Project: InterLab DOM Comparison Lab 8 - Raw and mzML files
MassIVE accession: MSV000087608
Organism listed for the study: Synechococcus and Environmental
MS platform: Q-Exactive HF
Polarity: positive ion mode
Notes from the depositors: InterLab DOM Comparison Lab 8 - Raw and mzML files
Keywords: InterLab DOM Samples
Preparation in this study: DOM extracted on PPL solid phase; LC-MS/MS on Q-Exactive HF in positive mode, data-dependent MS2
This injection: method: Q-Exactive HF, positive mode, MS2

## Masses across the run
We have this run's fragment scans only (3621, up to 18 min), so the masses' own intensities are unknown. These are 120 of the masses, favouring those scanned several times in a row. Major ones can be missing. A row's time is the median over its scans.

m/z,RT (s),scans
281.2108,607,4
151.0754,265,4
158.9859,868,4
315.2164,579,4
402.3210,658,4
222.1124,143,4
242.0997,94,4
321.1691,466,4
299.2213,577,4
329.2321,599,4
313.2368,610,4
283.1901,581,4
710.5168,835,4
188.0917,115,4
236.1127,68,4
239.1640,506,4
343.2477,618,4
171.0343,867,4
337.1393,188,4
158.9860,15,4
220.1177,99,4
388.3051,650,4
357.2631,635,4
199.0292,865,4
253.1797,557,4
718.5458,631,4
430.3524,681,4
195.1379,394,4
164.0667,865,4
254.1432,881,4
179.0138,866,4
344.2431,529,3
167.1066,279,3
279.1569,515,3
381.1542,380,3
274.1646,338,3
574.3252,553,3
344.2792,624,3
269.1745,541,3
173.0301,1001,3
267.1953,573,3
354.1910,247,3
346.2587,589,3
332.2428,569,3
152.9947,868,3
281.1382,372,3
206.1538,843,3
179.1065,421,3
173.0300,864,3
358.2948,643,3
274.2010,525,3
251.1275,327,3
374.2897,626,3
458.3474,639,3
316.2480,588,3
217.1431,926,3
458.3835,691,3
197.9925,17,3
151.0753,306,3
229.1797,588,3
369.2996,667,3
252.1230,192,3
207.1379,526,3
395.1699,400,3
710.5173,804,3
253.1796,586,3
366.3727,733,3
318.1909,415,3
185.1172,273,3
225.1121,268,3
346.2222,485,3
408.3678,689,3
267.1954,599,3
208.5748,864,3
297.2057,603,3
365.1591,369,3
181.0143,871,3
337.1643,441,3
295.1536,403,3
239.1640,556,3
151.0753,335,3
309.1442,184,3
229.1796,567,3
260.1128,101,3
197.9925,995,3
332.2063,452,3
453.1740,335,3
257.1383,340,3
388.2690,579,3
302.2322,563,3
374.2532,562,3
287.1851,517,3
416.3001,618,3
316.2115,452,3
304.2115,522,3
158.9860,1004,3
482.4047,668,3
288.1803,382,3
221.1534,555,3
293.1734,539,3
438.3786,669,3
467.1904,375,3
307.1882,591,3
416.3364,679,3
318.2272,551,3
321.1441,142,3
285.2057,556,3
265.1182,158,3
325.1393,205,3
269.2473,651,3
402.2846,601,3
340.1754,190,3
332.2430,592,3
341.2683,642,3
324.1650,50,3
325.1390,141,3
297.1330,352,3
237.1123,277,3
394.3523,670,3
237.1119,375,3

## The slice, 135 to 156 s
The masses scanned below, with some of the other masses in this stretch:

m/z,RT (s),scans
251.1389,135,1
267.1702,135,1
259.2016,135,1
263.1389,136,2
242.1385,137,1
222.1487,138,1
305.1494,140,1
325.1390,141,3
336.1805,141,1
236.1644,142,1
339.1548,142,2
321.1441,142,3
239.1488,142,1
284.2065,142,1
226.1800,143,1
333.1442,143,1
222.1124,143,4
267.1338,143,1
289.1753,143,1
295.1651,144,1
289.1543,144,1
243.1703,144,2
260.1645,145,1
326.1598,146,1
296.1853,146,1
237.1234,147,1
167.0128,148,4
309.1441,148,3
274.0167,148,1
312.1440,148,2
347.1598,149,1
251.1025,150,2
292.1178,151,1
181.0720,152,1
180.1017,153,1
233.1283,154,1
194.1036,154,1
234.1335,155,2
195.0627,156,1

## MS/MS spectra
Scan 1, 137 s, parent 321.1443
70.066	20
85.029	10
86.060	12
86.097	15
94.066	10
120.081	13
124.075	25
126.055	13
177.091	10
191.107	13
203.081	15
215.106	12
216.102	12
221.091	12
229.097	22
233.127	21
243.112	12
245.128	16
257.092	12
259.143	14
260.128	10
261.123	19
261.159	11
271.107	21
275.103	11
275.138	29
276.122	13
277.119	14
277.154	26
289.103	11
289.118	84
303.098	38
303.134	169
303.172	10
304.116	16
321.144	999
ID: C16H21N2O5+; most likely C16H20N2O5 as [M+H]+. No structure assigned.

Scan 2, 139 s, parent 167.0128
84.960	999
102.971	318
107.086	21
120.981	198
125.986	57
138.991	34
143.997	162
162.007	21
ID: Reads as inorganic or metal-containing ion. (p = 0.80)

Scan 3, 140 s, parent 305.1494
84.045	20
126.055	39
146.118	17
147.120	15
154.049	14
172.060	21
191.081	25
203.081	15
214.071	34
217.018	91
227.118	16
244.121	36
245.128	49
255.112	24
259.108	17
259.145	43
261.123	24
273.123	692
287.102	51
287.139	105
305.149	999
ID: C16H21N2O4+; most likely C16H20N2O4 as [M+H]+. No structure assigned. (p = 0.75)

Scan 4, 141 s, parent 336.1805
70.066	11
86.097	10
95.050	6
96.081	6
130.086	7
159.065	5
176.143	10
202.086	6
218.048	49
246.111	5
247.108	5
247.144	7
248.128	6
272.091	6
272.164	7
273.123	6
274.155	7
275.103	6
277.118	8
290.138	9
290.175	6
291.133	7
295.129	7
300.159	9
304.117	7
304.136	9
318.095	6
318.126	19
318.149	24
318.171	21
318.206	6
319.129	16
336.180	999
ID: Ion formula probably C18H26NO5+.

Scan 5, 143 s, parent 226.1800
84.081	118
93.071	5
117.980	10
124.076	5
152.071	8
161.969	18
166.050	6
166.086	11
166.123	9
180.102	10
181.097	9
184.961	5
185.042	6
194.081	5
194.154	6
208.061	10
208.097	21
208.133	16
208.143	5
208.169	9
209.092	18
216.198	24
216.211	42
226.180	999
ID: Ion formula probably C13H24NO2+.

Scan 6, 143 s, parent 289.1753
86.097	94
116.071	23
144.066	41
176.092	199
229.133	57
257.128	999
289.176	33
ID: Ion formula probably C13H25N2O5+. The call may need more than this one scan.

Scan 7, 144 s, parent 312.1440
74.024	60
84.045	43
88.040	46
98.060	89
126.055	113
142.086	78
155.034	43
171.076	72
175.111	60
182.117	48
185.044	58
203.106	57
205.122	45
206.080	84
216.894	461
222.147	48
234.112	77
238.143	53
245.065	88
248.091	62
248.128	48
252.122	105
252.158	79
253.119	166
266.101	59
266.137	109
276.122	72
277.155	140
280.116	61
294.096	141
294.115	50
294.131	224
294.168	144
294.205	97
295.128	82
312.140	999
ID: Neutral losses: CH2O2 + H2O to 248.128, C2H2O3 to 238.143. Fragments with one fitting formula: 98.060 C5H8NO+, 88.040 C3H6NO2+, 84.045 C4H6NO+, 74.024 C2H4NO2+.

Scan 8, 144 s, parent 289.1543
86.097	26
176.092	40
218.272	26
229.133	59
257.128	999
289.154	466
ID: Tentatively COC(=O)c1ccc(C)cc1C1=NC(C)(C(C)C)C(=O)N1 (C16H20N2O3, [M+H]+). (p = 0.62).
Structure candidates for C16H20N2O3 [M+H]+, most likely first:
COC(=O)c1ccc(C)cc1C1=NC(C)(C(C)C)C(=O)N1 (62%)
Imazamethabenz methyl (meta), COC(=O)c1cc(C)ccc1C1=NC(C)(C(C)C)C(=O)N1 (16%)
Rollipyrrole, C=CC1=C(C)C(=O)NC1(C=C1NC(=O)C(CC)=C1C)OC (6%)
CCC1=C(C)C(=O)NC1=Cc1[nH]c(C)c(C(=O)OC)c1C (4%)
not listed (12%)

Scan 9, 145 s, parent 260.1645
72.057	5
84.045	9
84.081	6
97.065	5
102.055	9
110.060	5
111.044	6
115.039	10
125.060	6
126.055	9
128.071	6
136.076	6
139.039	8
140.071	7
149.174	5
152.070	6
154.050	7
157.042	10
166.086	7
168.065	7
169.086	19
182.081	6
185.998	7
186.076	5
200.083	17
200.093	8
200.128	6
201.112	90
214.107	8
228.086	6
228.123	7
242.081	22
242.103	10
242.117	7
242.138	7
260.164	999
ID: Ion formula probably C16H22NO2+.

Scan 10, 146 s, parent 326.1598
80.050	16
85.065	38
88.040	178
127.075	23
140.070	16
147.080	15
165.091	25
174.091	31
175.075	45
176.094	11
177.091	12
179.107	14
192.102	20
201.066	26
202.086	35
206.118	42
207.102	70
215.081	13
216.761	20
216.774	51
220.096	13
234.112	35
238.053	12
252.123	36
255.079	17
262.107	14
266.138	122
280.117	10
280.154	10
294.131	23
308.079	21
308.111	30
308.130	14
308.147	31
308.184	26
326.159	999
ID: C16H24NO6+; most likely C16H23NO6 as [M+H]+. No structure assigned. (p = 0.85) Likely class: Carboxylic acids and derivatives.

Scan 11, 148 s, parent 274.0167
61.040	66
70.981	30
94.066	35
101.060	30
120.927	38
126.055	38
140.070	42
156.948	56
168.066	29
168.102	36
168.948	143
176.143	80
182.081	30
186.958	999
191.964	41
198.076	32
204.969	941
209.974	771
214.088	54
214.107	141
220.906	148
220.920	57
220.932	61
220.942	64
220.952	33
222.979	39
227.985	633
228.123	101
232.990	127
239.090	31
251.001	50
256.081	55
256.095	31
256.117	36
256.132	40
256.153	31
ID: Reads as inorganic or metal-containing ion. (p = 0.80)

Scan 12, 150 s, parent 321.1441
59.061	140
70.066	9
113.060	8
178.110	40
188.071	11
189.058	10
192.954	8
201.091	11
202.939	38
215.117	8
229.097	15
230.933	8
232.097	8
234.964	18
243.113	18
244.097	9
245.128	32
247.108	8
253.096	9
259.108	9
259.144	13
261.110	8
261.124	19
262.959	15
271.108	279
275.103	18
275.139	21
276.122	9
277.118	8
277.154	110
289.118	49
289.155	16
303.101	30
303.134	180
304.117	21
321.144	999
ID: C16H21N2O5+; most likely C16H20N2O5 as [M+H]+. No structure assigned. (p = 0.76)

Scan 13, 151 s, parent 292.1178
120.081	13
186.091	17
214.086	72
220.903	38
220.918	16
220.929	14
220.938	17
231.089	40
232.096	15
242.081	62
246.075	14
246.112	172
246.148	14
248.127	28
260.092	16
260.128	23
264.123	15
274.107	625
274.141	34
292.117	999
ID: C15H18NO5+; most likely C15H17NO5 as [M+H]+. No structure assigned. (p = 0.86)

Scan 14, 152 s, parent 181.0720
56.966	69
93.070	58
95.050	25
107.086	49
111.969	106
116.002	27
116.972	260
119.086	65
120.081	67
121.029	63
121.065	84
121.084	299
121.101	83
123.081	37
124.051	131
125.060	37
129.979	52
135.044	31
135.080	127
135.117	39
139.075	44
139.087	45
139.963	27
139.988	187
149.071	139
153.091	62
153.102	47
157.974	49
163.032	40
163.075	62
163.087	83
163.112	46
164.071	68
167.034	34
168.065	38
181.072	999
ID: Ion formula probably C7H9N4O2+. The call may need more than this one scan.

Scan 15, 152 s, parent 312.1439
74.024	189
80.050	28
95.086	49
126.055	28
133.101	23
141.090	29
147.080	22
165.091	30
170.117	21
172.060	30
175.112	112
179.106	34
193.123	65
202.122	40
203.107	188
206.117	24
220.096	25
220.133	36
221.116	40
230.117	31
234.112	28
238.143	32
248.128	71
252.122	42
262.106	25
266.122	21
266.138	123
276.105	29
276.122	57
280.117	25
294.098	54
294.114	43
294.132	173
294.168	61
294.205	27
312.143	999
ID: Neutral losses: CH2O2 + H2O to 248.128. Fragments with one fitting formula: 147.080 C10H11O+, 95.086 C7H11+, 80.050 C5H6N+, 74.024 C2H4NO2+.

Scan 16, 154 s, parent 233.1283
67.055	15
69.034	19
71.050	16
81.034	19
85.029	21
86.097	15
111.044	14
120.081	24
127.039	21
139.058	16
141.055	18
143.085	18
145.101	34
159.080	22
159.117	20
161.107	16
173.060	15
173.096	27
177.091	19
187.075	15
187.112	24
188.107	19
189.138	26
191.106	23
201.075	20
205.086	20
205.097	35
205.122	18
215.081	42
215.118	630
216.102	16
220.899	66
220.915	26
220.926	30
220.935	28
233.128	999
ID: Ion formula C13H17N2O2+; adduct and structure open. (p = 0.96)

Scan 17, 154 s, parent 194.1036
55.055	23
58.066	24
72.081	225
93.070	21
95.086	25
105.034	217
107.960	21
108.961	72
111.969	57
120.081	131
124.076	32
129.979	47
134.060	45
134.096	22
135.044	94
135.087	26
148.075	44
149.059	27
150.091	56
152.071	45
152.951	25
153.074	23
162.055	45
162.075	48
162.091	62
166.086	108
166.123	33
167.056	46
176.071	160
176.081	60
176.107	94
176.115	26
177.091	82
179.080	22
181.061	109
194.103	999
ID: Ion formula probably C8H12N5O+. The call may need more than this one scan.

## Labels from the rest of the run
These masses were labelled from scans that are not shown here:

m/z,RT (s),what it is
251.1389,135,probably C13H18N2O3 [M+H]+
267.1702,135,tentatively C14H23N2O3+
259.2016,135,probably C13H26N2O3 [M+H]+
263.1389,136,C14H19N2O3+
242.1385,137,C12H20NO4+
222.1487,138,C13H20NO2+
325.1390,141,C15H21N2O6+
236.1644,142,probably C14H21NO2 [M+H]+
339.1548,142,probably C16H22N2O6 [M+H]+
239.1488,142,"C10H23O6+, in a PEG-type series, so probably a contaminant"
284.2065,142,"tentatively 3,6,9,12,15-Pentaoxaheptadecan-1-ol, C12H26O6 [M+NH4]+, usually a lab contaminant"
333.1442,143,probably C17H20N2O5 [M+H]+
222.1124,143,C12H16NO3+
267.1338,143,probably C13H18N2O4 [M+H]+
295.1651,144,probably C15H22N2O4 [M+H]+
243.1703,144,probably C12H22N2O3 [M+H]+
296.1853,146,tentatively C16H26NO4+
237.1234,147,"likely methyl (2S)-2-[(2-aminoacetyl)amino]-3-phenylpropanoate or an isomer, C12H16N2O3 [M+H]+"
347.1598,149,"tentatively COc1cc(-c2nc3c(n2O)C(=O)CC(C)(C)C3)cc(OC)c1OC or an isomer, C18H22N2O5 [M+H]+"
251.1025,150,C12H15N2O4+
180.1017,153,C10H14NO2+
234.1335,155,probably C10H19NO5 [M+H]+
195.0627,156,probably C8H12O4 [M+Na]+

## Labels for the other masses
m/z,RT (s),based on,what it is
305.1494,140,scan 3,probably C16H20N2O4 [M+H]+
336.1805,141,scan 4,tentatively C18H26NO5+
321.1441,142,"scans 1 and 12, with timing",probably [M+H-H2O]+ of the molecule that gives 339.1548 (C16H22N2O6)
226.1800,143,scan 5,tentatively C13H24NO2+
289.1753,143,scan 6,tentatively C13H25N2O5+
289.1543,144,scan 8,"tentatively COC(=O)c1ccc(C)cc1C1=NC(C)(C(C)C)C(=O)N1, C16H20N2O3 [M+H]+"
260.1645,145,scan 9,tentatively C16H22NO2+
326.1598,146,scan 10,probably C16H23NO6 [M+H]+
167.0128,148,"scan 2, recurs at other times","probably an inorganic or metal-containing ion (perhaps background, or a peak's tail)"
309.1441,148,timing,probably [M+NH4]+ of the molecule that gives 292.1178 (C15H17NO5)
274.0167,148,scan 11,probably an inorganic or metal-containing ion
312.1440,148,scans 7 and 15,unknown
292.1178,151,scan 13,probably C15H17NO5 [M+H]+
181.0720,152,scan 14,tentatively C7H9N4O2+
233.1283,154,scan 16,C13H17N2O2+
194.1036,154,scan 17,tentatively C8H12N5O+

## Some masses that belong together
- At 142 s, 2 masses probably come from one molecule, C16H22N2O6: 339.1548 [M+H]+ and 321.1441 [M+H-H2O]+.
- At 151 s, 2 masses probably come from one molecule, C15H17NO5: 292.1178 [M+H]+ and 309.1441 [M+NH4]+.